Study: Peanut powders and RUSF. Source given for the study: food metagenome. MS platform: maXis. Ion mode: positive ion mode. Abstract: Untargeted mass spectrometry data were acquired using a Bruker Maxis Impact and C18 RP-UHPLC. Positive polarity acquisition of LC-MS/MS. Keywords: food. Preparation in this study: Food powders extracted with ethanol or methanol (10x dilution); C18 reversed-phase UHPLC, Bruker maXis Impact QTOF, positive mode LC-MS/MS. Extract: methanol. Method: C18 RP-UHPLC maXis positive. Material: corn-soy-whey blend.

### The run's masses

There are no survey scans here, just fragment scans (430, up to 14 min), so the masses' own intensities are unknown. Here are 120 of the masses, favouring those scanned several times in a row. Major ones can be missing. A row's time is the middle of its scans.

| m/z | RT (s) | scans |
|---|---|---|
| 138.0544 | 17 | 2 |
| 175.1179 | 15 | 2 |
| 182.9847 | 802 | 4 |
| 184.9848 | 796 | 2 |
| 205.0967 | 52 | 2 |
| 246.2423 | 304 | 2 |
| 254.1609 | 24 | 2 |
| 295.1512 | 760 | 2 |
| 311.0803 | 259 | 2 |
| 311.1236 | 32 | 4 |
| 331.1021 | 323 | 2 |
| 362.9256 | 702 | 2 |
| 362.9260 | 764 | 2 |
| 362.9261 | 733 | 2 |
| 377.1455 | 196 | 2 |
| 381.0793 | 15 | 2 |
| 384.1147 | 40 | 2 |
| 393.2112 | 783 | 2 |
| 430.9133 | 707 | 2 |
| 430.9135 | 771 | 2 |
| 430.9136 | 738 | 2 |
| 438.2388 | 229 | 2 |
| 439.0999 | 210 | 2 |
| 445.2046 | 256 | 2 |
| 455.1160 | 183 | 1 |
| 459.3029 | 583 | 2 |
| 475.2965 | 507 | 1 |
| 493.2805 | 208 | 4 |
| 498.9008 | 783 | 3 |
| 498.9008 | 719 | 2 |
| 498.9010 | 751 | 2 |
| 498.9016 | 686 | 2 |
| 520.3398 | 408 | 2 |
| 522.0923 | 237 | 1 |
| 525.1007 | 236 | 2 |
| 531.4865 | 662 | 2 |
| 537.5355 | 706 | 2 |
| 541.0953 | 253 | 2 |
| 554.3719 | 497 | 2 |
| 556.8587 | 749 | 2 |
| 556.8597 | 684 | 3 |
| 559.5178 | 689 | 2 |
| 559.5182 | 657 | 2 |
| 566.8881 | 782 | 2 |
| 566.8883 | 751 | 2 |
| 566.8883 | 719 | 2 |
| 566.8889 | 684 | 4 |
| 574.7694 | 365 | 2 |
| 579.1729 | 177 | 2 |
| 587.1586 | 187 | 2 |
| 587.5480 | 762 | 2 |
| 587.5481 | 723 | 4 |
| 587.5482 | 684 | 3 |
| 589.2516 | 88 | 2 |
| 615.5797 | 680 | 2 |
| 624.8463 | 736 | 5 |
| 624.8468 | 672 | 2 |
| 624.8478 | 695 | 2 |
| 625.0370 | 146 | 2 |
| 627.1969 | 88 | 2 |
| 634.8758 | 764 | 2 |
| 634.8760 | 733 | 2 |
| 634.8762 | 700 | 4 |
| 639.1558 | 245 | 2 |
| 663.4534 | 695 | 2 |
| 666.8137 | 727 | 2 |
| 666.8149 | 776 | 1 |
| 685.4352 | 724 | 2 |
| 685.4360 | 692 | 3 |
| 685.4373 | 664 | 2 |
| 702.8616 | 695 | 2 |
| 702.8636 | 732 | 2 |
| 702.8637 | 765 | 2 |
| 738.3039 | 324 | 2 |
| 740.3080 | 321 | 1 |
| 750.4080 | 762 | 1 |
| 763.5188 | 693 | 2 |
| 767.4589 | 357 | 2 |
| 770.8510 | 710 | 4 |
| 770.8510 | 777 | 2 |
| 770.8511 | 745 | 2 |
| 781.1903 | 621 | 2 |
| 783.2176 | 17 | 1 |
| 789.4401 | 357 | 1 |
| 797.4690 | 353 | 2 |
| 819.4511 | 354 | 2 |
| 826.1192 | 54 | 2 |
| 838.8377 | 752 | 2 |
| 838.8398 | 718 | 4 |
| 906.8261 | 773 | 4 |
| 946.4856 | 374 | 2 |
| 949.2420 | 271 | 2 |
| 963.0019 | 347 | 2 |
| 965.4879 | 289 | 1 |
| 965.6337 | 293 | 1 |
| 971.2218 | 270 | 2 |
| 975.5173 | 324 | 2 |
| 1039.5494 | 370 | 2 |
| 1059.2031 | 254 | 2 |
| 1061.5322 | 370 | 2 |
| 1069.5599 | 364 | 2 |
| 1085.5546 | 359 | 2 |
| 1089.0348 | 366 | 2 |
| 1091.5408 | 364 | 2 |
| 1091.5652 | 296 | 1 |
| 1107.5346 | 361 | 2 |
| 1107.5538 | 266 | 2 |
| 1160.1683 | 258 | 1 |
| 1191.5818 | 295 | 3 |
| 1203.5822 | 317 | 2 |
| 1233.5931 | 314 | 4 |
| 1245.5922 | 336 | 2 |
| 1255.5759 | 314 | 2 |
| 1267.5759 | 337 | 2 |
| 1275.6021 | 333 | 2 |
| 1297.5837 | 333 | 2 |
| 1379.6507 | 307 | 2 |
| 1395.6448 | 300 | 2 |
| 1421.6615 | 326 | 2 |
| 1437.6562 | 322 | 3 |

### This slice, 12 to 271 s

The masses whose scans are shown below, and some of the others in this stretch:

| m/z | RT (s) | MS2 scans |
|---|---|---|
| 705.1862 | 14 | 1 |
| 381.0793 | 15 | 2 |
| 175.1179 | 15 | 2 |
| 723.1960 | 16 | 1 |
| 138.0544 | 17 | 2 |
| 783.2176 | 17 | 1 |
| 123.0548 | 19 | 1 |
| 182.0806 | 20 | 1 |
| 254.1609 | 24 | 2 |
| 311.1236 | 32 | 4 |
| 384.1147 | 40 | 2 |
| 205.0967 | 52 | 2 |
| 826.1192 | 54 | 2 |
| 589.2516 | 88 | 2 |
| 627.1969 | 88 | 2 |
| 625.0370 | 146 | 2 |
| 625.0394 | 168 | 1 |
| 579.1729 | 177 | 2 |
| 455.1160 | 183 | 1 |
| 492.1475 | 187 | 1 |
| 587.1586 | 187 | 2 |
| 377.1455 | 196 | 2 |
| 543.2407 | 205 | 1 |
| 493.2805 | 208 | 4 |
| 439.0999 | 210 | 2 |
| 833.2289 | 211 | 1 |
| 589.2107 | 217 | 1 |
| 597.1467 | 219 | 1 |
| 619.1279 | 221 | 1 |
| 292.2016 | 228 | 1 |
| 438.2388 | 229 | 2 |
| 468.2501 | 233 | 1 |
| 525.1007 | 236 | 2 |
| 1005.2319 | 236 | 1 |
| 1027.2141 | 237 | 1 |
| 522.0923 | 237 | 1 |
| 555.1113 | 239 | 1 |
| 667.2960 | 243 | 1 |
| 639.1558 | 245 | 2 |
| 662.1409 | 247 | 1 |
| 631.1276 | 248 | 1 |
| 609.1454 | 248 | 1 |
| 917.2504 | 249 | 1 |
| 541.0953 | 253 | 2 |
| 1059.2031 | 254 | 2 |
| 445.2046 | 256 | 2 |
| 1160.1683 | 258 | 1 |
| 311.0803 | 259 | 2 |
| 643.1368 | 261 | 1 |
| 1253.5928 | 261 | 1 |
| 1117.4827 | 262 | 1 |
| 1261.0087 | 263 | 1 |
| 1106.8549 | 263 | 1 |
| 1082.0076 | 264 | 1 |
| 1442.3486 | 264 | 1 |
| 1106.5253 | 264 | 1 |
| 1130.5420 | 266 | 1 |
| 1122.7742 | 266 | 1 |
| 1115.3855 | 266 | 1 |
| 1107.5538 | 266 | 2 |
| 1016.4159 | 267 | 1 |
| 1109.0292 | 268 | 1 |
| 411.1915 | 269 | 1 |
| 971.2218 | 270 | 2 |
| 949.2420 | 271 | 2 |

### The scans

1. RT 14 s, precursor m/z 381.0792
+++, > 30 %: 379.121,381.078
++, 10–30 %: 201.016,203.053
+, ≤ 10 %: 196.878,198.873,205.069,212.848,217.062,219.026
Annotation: Best ion formula, uncertain: C15H18NaO10+. This scan alone may not settle the call.

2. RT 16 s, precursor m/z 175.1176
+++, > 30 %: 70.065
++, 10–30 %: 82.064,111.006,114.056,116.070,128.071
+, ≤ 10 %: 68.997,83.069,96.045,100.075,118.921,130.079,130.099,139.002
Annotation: Likely formula C6H14N4O2 ([M+H]+, ion C6H15N4O2+). Confidence 0.86.
Candidates for C6H14N4O2 [M+H]+, with the chance of each:
- Arginine, NC(N)=NCCCC(N)C(=O)O: 28%
- other: 72%
Peak formulas, by exact mass:
- m/z 68.997 C3HO2+
- m/z 70.065 C4H8N+
- m/z 82.064 C5H8N+ (loss of CH7N3O2)
- m/z 100.075 C5H10NO+ (loss of CH5N3O)
- m/z 116.070 C5H10NO2+ (loss of CH5N3)

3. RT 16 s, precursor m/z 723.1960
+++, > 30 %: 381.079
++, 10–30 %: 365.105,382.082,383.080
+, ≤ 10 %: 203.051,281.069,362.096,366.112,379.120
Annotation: No annotation.

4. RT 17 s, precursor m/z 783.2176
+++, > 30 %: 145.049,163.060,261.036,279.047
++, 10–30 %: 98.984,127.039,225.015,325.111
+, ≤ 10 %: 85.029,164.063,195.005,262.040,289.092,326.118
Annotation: Low-mass fragments fit 127.039 C6H7O3+, 85.029 C4H5O2+.

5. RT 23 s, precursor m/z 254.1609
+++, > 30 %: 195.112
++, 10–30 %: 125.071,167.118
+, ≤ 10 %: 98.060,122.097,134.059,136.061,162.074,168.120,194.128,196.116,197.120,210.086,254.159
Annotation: Tentatively Verpacamide A, NC(N)=NCCCC1NC(=O)C2CCCN2C1=O or a related isomer (C11H19N5O2, [M+H]+). Confidence 0.67. Class: Carboxylic acids and derivatives.
Peak formulas, by exact mass:
- m/z 98.060 C5H8NO+
- m/z 125.071 C6H9N2O+
- m/z 167.118 C9H15N2O+ (loss of C2H5N3O)
- m/z 194.128 C10H16N3O+ (loss of CH4N2O)
- m/z 195.112 C10H15N2O2+ (loss of CH5N3)
- m/z 254.159 C11H20N5O2+ precursor

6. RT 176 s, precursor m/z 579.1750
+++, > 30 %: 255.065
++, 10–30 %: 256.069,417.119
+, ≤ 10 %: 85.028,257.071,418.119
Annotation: Formula candidates: C33H27N2O8+ 0.17.

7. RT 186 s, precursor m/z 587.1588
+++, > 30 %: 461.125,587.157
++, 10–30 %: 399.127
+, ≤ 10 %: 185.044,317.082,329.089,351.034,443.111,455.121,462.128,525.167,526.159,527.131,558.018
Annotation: Tentatively Cc1occc(=O)c1OC1OC(COC(=O)CC(C)(O)CC(=O)O)C(O)C(O)C1OC1OCC(O)(CO)C1O or a related isomer (C23H32O16, [M+Na]+). Confidence 0.66. Class: Saccharolipids. This scan alone may not settle the call.
Peak formulas, by exact mass:
- m/z 185.044 C8H9O5+
- m/z 317.082 C11H18NaO9+
- m/z 461.125 C17H26NaO13+
- m/z 587.157 C23H32NaO16+ precursor

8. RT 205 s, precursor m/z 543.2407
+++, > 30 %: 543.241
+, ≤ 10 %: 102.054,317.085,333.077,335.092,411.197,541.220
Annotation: Best ion formula, uncertain: C24H40NaO12+. This scan alone may not settle the call.

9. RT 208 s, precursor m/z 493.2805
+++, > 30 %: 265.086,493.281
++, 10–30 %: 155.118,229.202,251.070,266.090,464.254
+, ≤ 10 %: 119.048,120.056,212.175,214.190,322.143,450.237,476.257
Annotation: Tentatively O=C1C2c3cc(ccc3OC2c2ccc(O)cc2)C2CC(O)=NCCCN1CCCCNCCCN2 or a related isomer (C28H36N4O4, [M+H]+). Confidence 0.51.
Candidates for C28H36N4O4 [M+H]+, with the chance of each:
- O=C1C2c3cc(ccc3OC2c2ccc(O)cc2)C2CC(O)=NCCCN1CCCCNCCCN2: 35%
- O=C1CC2NCCCNCCCCN(CCCN1)C(=O)C=Cc1ccc(O)c(c1)Oc1ccc2cc1: 12%
- O=C1CC2NCCCNCCCCN(CCCN1)C(=O)C1c3c(cccc32)OC1c1ccc(O)cc1: 11%
- O=C1CC2NCCCCNCCCN(CCCN1)C(=O)C1c3cc2ccc3OC1c1ccc(O)cc1: 6%
- other: 36%
Peak formulas, by exact mass:
- m/z 119.048 C8H7O+
- m/z 155.118 C8H15N2O+
- m/z 212.175 C11H22N3O+
- m/z 214.190 C11H24N3O+
- m/z 229.202 C11H25N4O+
- m/z 251.070 C16H11O3+
- m/z 265.086 C17H13O3+
- m/z 322.143 C20H20NO3+
- m/z 450.237 C26H32N3O4+ (loss of C2H5N)
- m/z 464.254 C27H34N3O4+ (loss of CH3N)
- m/z 493.281 C28H37N4O4+ precursor

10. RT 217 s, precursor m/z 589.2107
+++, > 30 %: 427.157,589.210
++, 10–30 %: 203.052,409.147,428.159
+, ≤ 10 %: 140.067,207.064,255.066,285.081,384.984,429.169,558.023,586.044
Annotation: Likely formula C24H38O15 ([M+Na]+, ion C24H38NaO15+). Confidence 0.75.
Candidates for C24H38O15 [M+Na]+, with the chance of each:
- CC(=CC=CCC(C)C(O)CC(=O)O)C(=O)OCC1OC(OC2(CO)OC(CO)C(O)C2O)C(O)C(O)C1O: 13%
- other: 87%
Peak formulas, by exact mass:
- m/z 203.052 C6H12NaO6+
- m/z 207.064 C11H11O4+
- m/z 285.081 C9H17O10+
- m/z 409.147 C18H26NaO9+
- m/z 427.157 C18H28NaO10+
- m/z 589.210 C24H38NaO15+ precursor

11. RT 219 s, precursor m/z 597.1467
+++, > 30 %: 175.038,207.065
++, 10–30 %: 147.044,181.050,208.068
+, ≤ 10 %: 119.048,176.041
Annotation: Best ion formula, uncertain: C26H29O16+. Confidence 0.79. Class: Organooxygen compounds.
Peak formulas, by exact mass:
- m/z 119.048 C8H7O+
- m/z 147.044 C9H7O2+
- m/z 175.038 C10H7O3+
- m/z 181.050 C9H9O4+
- m/z 207.065 C11H11O4+

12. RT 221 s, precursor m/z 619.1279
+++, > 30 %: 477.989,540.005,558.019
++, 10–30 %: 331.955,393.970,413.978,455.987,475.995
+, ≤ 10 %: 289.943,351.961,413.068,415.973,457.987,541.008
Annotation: Reads as inorganic or metal-containing ion. Confidence 0.80.

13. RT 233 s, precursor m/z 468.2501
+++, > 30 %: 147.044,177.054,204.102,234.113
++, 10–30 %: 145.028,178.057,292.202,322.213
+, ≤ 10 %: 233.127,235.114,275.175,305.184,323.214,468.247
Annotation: Tentatively COc1cc(C=CC(=O)NCCCCN(CCCN)C(=O)C=Cc2ccc(O)cc2)ccc1O or a related isomer (C26H33N3O5, [M+H]+). Confidence 0.53. Class: Cinnamic acids and derivatives.
Candidates for C26H33N3O5 [M+H]+, with the chance of each:
- COc1cc(C=CC(=O)NCCCCN(CCCN)C(=O)C=Cc2ccc(O)cc2)ccc1O: 12%
- COc1cc(C=CC(=O)NCCCCNCCCNC(=O)C=Cc2ccc(O)cc2)ccc1O: 11%
- COc1cc(C=CC(=O)N(CCCCN)CCCNC(=O)C=Cc2ccc(O)cc2)ccc1O: 10%
- COc1cc(C=CC(=O)NCCCNCCCCNC(=O)C=Cc2ccc(O)cc2)ccc1O: 5%
- other: 62%
Peak formulas, by exact mass:
- m/z 145.028 C9H5O2+
- m/z 147.044 C9H7O2+
- m/z 177.054 C10H9O3+
- m/z 204.102 C12H14NO2+
- m/z 233.127 C13H17N2O2+
- m/z 234.113 C13H16NO3+
- m/z 275.175 C16H23N2O2+
- m/z 292.202 C16H26N3O2+
- m/z 305.184 C17H25N2O3+
- m/z 468.247 C26H34N3O5+ precursor

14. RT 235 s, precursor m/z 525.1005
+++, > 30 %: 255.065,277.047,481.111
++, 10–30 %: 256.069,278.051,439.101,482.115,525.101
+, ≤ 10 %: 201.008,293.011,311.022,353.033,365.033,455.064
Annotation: [M+Na]+ of C24H22O12; probably Malonyldaidzin, O=C(O)CC(=O)OCC1OC(Oc2ccc3c(=O)c(-c4ccc(O)cc4)coc3c2)C(O)C(O)C1O or a near isomer. Confidence 0.82.
Candidates for C24H22O12 [M+Na]+, with the chance of each:
- Malonyldaidzin, O=C(O)CC(=O)OCC1OC(Oc2ccc3c(=O)c(-c4ccc(O)cc4)coc3c2)C(O)C(O)C1O: 43%
- O=C(O)CC(=O)OCC1OC(Oc2cc(O)c3c(=O)c(-c4ccccc4)coc3c2)C(O)C(O)C1O: 7%
- other: 50%
Peak formulas, by exact mass:
- m/z 255.065 C15H11O4+
- m/z 277.047 C15H10NaO4+
- m/z 293.011 C7H10NaO11+
- m/z 311.022 C7H12NaO12+
- m/z 481.111 C23H22NaO10+ (loss of CO2)
- m/z 525.101 C24H22NaO12+ precursor

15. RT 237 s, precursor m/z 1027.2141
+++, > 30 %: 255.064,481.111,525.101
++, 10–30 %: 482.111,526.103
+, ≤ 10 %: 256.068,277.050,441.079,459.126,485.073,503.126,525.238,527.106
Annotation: Comes out with scan 14, and the two masses fit one molecule, C24H22O12, as [M+Na]+ there and [2M+Na]+ here. The ion is then C48H44NaO24+.

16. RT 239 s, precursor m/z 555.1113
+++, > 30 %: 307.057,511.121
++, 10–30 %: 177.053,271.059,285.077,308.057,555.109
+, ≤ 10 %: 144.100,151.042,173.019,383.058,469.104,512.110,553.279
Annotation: [M+Na]+ of C25H24O13; probably Biochanin A 7-(6-malonylglucoside), COc1ccc(-c2coc3cc(OC4OC(COC(=O)CC(=O)O)C(O)C(O)C4O)cc(O)c3c2=O)cc1 or a near isomer. Confidence 0.76.
Candidates for C25H24O13 [M+Na]+, with the chance of each:
- Biochanin A 7-(6-malonylglucoside), COc1ccc(-c2coc3cc(OC4OC(COC(=O)CC(=O)O)C(O)C(O)C4O)cc(O)c3c2=O)cc1: 7%
- COc1ccc(-c2cc(=O)c3c(O)cc(OC4OC(COC(=O)CC(=O)O)C(O)C(O)C4O)cc3o2)cc1: 6%
- other: 87%
Peak formulas, by exact mass:
- m/z 177.053 C10H9O3+
- m/z 271.059 C15H11O5+
- m/z 307.057 C16H12NaO5+
- m/z 383.058 C14H16NaO11+
- m/z 511.121 C24H24NaO11+ (loss of CO2)
- m/z 555.109 C25H24NaO13+ precursor

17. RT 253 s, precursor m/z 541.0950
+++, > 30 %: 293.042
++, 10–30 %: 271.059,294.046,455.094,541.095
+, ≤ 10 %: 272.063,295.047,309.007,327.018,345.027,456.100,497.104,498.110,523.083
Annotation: [M+Na]+ of C24H22O13; probably Malonylgenistin, O=C(O)CC(=O)OCC1OC(Oc2cc(O)c3c(=O)c(-c4ccc(O)cc4)coc3c2)C(O)C(O)C1O or a near isomer. Confidence 0.75.
Candidates for C24H22O13 [M+Na]+, with the chance of each:
- Malonylgenistin, O=C(O)CC(=O)OCC1OC(Oc2cc(O)c3c(=O)c(-c4ccc(O)cc4)coc3c2)C(O)C(O)C1O: 23%
- O=C(O)CC(=O)OCC1OC(Oc2cc(O)c3c(=O)cc(-c4ccc(O)cc4)oc3c2)C(O)C(O)C1O: 16%
- other: 61%
Peak formulas, by exact mass:
- m/z 271.059 C15H11O5+
- m/z 293.042 C15H10NaO5+
- m/z 455.094 C21H20NaO10+ (loss of C3H2O3)
- m/z 497.104 C23H22NaO11+ (loss of CO2)
- m/z 541.095 C24H22NaO13+ precursor

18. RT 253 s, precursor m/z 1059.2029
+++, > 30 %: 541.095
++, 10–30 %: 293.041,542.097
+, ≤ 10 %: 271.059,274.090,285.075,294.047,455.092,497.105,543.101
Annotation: Comes out with scan 17, and the two masses fit one molecule, C24H22O13, as [M+Na]+ there and [2M+Na]+ here. That would make the ion C48H44NaO26+.

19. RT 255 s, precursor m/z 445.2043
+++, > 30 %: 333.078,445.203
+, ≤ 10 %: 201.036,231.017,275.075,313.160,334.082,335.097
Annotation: Tentatively 1-Octen-3-yl primeveroside, C=CC(CCCCC)OC1OC(COC2OCC(O)C(O)C2O)C(O)C(O)C1O or a related isomer (C19H34O10, [M+Na]+). Confidence 0.63. Class: Fatty Acyls.
Candidates for C19H34O10 [M+Na]+, with the chance of each:
- 1-Octen-3-yl primeveroside, C=CC(CCCCC)OC1OC(COC2OCC(O)C(O)C2O)C(O)C(O)C1O: 34%
- other: 66%
Peak formulas, by exact mass:
- m/z 201.036 C6H10NaO6+
- m/z 313.160 C14H26NaO6+
- m/z 333.078 C11H18NaO10+
- m/z 445.203 C19H34NaO10+ precursor

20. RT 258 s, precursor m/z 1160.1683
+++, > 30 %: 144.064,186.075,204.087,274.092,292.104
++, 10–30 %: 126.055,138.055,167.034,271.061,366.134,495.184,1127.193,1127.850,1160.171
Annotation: Low-mass fragments fit 138.055 C7H8NO2+, 126.055 C6H8NO2+.

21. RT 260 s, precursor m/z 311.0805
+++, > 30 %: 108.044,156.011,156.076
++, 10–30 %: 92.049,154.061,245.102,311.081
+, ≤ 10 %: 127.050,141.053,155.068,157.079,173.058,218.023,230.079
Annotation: Likely Sulfadimethoxine, COc1cc(NS(=O)(=O)c2ccc(N)cc2)nc(OC)n1 (C12H14N4O4S, [M+H]+). Confidence 0.79. Class: Benzene and substituted derivatives.
Candidates for C12H14N4O4S [M+H]+, with the chance of each:
- Sulfadimethoxine, COc1cc(NS(=O)(=O)c2ccc(N)cc2)nc(OC)n1: 79%
- sulphamoprine, COc1cc(OC)nc(NS(=O)(=O)c2ccc(N)cc2)n1: 9%
- Sulfadoxine, COc1ncnc(NS(=O)(=O)c2ccc(N)cc2)c1OC: 5%
- other: 7%
Peak formulas, by exact mass:
- m/z 92.049 C6H6N+ (piece *c1ccc(N)cc1)
- m/z 108.044 C6H6NO+
- m/z 127.050 C5H7N2O2+
- m/z 154.061 C6H8N3O2+ (piece *Nc1cc(OC)nc(OC)n1)
- m/z 156.011 C6H6NO2S+ (piece *S(=O)(=O)c1ccc(N)cc1)
- m/z 156.076 C6H10N3O2+ (piece *Nc1cc(OC)nc(OC)n1)
- m/z 218.023 C6H8N3O4S+ (piece *S(=O)(=O)Nc1cc(OC)nc(OC)n1)
- m/z 245.102 C12H13N4O2+ (loss of H2O2S)
- m/z 311.081 C12H15N4O4S+ precursor

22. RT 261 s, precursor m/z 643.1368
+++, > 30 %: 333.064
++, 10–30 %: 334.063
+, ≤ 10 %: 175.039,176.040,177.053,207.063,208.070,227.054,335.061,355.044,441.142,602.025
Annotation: Comes out with scan 21, and together they fit one molecule, C12H14N4O4S, as [M+H]+ there and [2M+Na]+ here. That would make the ion C24H28N8NaO8S2+.

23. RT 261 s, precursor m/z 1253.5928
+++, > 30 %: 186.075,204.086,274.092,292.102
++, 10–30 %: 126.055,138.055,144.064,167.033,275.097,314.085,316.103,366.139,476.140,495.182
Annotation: Low-mass fragments fit 138.055 C7H8NO2+, 126.055 C6H8NO2+.

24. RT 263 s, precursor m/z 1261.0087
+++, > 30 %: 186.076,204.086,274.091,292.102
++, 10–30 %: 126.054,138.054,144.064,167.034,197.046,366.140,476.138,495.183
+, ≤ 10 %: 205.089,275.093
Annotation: Not annotated.

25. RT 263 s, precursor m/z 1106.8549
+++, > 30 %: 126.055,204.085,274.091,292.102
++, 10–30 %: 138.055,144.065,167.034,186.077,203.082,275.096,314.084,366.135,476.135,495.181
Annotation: Low-mass fragments fit 144.065 C6H10NO3+, 138.055 C7H8NO2+, 126.055 C6H8NO2+.

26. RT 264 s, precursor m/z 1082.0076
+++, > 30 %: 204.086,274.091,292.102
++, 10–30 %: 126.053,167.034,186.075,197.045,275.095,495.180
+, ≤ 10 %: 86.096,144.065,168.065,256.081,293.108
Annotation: Low-mass fragments fit 168.065 C8H10NO3+, 144.065 C6H10NO3+, 86.096 C5H12N+.

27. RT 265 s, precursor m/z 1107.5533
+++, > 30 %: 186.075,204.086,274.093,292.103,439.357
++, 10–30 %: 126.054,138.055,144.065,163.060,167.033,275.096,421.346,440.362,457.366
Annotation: The ion is C53H87O24+. This scan alone may not settle the call. Much of the strong signal is not assigned to this ion.

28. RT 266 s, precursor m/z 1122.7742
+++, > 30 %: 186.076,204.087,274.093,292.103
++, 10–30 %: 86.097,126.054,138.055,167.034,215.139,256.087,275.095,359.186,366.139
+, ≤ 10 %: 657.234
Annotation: Low-mass fragments fit 138.055 C7H8NO2+, 86.097 C5H12N+.

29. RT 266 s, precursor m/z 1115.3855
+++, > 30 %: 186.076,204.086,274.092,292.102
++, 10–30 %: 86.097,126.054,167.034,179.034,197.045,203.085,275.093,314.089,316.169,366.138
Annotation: Low-mass fragments fit 86.097 C5H12N+.

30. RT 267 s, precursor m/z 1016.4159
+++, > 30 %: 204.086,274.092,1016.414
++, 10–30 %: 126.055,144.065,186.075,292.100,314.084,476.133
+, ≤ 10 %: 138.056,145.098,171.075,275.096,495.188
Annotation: Best ion formula, uncertain: C39H66N7O24+. Confidence 0.56.
Peak formulas, by exact mass:
- m/z 126.055 C6H8NO2+
- m/z 144.065 C6H10NO3+
- m/z 171.075 C5H9N5O2+•
- m/z 186.075 C8H12NO4+
- m/z 204.086 C8H14NO5+
- m/z 292.100 C7H14N7O6+
- m/z 314.084 C9H12N7O6+
- m/z 1016.414 C39H66N7O24+ precursor

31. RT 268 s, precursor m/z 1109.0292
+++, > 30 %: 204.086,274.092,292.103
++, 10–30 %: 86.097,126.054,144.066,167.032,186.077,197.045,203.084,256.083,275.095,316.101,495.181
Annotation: Unknown.

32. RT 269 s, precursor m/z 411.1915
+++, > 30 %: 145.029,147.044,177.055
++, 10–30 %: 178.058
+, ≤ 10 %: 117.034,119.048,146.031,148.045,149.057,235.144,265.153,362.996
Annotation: Likely COc1cc(C=CC(=O)NCCCCNC(=O)C=Cc2ccc(O)cc2)ccc1O (C23H26N2O5, [M+H]+). Confidence 0.72. Class: Cinnamic acids and derivatives.
Candidates for C23H26N2O5 [M+H]+, with the chance of each:
- COc1cc(C=CC(=O)NCCCCNC(=O)C=Cc2ccc(O)cc2)ccc1O: 72%
- Coumaroyl feruloylputrescine, COc1cc(C=CC(=O)N(CCCCN)C(=O)C=Cc2ccc(O)cc2)ccc1O: 4%
- other: 24%
Peak formulas, by exact mass:
- m/z 117.034 C8H5O+
- m/z 145.029 C9H5O2+
- m/z 147.044 C9H7O2+ coumaroyl acylium
- m/z 177.055 C10H9O3+ feruloyl acylium
- m/z 235.144 C13H19N2O2+ (piece *NCCCCNC(=O)C=Cc1ccc(O)cc1)

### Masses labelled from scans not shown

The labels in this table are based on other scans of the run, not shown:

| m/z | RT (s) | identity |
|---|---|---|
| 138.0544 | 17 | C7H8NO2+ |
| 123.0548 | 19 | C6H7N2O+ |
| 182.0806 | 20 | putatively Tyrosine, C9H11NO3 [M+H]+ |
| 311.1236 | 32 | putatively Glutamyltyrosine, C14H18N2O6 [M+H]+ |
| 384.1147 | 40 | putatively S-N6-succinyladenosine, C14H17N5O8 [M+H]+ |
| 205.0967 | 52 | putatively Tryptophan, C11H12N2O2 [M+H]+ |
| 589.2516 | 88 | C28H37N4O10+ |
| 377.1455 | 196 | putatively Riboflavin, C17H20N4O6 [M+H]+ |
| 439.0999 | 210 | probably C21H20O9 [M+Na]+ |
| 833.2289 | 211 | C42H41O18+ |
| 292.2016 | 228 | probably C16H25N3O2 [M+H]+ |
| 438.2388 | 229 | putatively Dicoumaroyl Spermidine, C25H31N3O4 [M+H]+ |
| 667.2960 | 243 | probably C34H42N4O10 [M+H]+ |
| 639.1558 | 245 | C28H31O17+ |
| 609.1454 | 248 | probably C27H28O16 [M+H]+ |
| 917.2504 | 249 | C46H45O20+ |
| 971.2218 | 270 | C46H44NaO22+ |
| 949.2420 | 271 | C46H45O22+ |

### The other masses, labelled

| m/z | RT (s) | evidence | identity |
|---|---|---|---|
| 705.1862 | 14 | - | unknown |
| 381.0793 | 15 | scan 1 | tentatively C15H18NaO10+ |
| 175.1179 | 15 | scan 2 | probably C6H14N4O2 [M+H]+ |
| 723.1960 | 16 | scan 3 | unknown |
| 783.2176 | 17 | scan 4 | unknown |
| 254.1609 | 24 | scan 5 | tentatively Verpacamide A or an isomer, C11H19N5O2 [M+H]+ |
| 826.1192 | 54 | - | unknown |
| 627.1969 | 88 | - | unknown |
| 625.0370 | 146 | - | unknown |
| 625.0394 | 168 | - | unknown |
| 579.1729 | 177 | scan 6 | unknown |
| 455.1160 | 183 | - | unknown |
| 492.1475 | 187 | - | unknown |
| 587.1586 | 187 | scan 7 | tentatively Cc1occc(=O)c1OC1OC(COC(=O)CC(C)(O)CC(=O)O)C(O)C(O)C1OC1OCC(O)(CO)C1O or an isomer, C23H32O16 [M+Na]+ |
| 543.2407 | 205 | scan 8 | tentatively C24H40NaO12+ |
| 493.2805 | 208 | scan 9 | tentatively O=C1C2c3cc(ccc3OC2c2ccc(O)cc2)C2CC(O)=NCCCN1CCCCNCCCN2 or an isomer, C28H36N4O4 [M+H]+ |
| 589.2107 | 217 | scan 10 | probably C24H38O15 [M+Na]+ |
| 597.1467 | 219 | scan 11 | tentatively C26H29O16+ |
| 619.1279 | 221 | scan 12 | probably an inorganic or metal-containing ion |
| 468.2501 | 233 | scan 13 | tentatively COc1cc(C=CC(=O)NCCCCN(CCCN)C(=O)C=Cc2ccc(O)cc2)ccc1O or an isomer, C26H33N3O5 [M+H]+ |
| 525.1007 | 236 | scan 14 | likely Malonyldaidzin or an isomer, C24H22O12 [M+Na]+ |
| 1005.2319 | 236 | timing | probably [2M+H]+ of the molecule that gives 525.1007 (likely Malonyldaidzin or an isomer) |
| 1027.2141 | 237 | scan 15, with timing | probably [2M+Na]+ of the molecule that gives 525.1007 (likely Malonyldaidzin or an isomer) |
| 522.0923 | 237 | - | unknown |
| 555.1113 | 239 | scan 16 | likely Biochanin A 7-(6-malonylglucoside) or an isomer, C25H24O13 [M+Na]+ |
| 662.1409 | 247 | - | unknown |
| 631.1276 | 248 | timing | probably [M+Na]+ of the molecule that gives 609.1454 (C27H28O16) |
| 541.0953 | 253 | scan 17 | likely Malonylgenistin or an isomer, C24H22O13 [M+Na]+ |
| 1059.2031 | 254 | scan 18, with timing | probably [2M+Na]+ of the molecule that gives 541.0953 (likely Malonylgenistin or an isomer) |
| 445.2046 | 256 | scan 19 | tentatively 1-Octen-3-yl primeveroside or an isomer, C19H34O10 [M+Na]+ |
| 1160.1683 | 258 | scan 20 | unknown |
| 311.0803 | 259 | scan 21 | likely Sulfadimethoxine, C12H14N4O4S [M+H]+, often an added standard |
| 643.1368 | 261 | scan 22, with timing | probably [2M+Na]+ of the molecule that gives 311.0803 (likely Sulfadimethoxine), often an added standard |
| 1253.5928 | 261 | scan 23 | unknown |
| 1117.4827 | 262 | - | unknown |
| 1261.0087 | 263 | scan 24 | unknown |
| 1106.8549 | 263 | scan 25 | unknown |
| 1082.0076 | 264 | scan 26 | unknown |
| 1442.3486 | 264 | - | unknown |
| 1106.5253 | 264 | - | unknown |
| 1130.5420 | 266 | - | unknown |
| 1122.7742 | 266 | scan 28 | unknown |
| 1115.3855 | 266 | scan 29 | unknown |
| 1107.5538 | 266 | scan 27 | probably C53H87O24+ (the spectrum may be mixed) |
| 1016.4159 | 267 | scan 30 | tentatively C39H66N7O24+ |
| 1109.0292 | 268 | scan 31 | unknown |
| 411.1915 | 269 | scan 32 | likely COc1cc(C=CC(=O)NCCCCNC(=O)C=Cc2ccc(O)cc2)ccc1O, C23H26N2O5 [M+H]+ |

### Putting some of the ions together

- At 236 s, 3 masses probably come from one molecule, likely Malonyldaidzin or an isomer (C24H22O12): 525.1007 [M+Na]+, 1005.2319 [2M+H]+ and 1027.2141 [2M+Na]+.
- At 248 s, 2 masses probably come from one molecule, C27H28O16: 609.1454 [M+H]+ and 631.1276 [M+Na]+.
- At 253 s, 2 masses probably come from one molecule, likely Malonylgenistin or an isomer (C24H22O13): 541.0953 [M+Na]+ and 1059.2031 [2M+Na]+.
- At 259 s, 2 masses probably come from one molecule, likely Sulfadimethoxine (C12H14N4O4S), often an added standard: 311.0803 [M+H]+ and 643.1368 [2M+Na]+.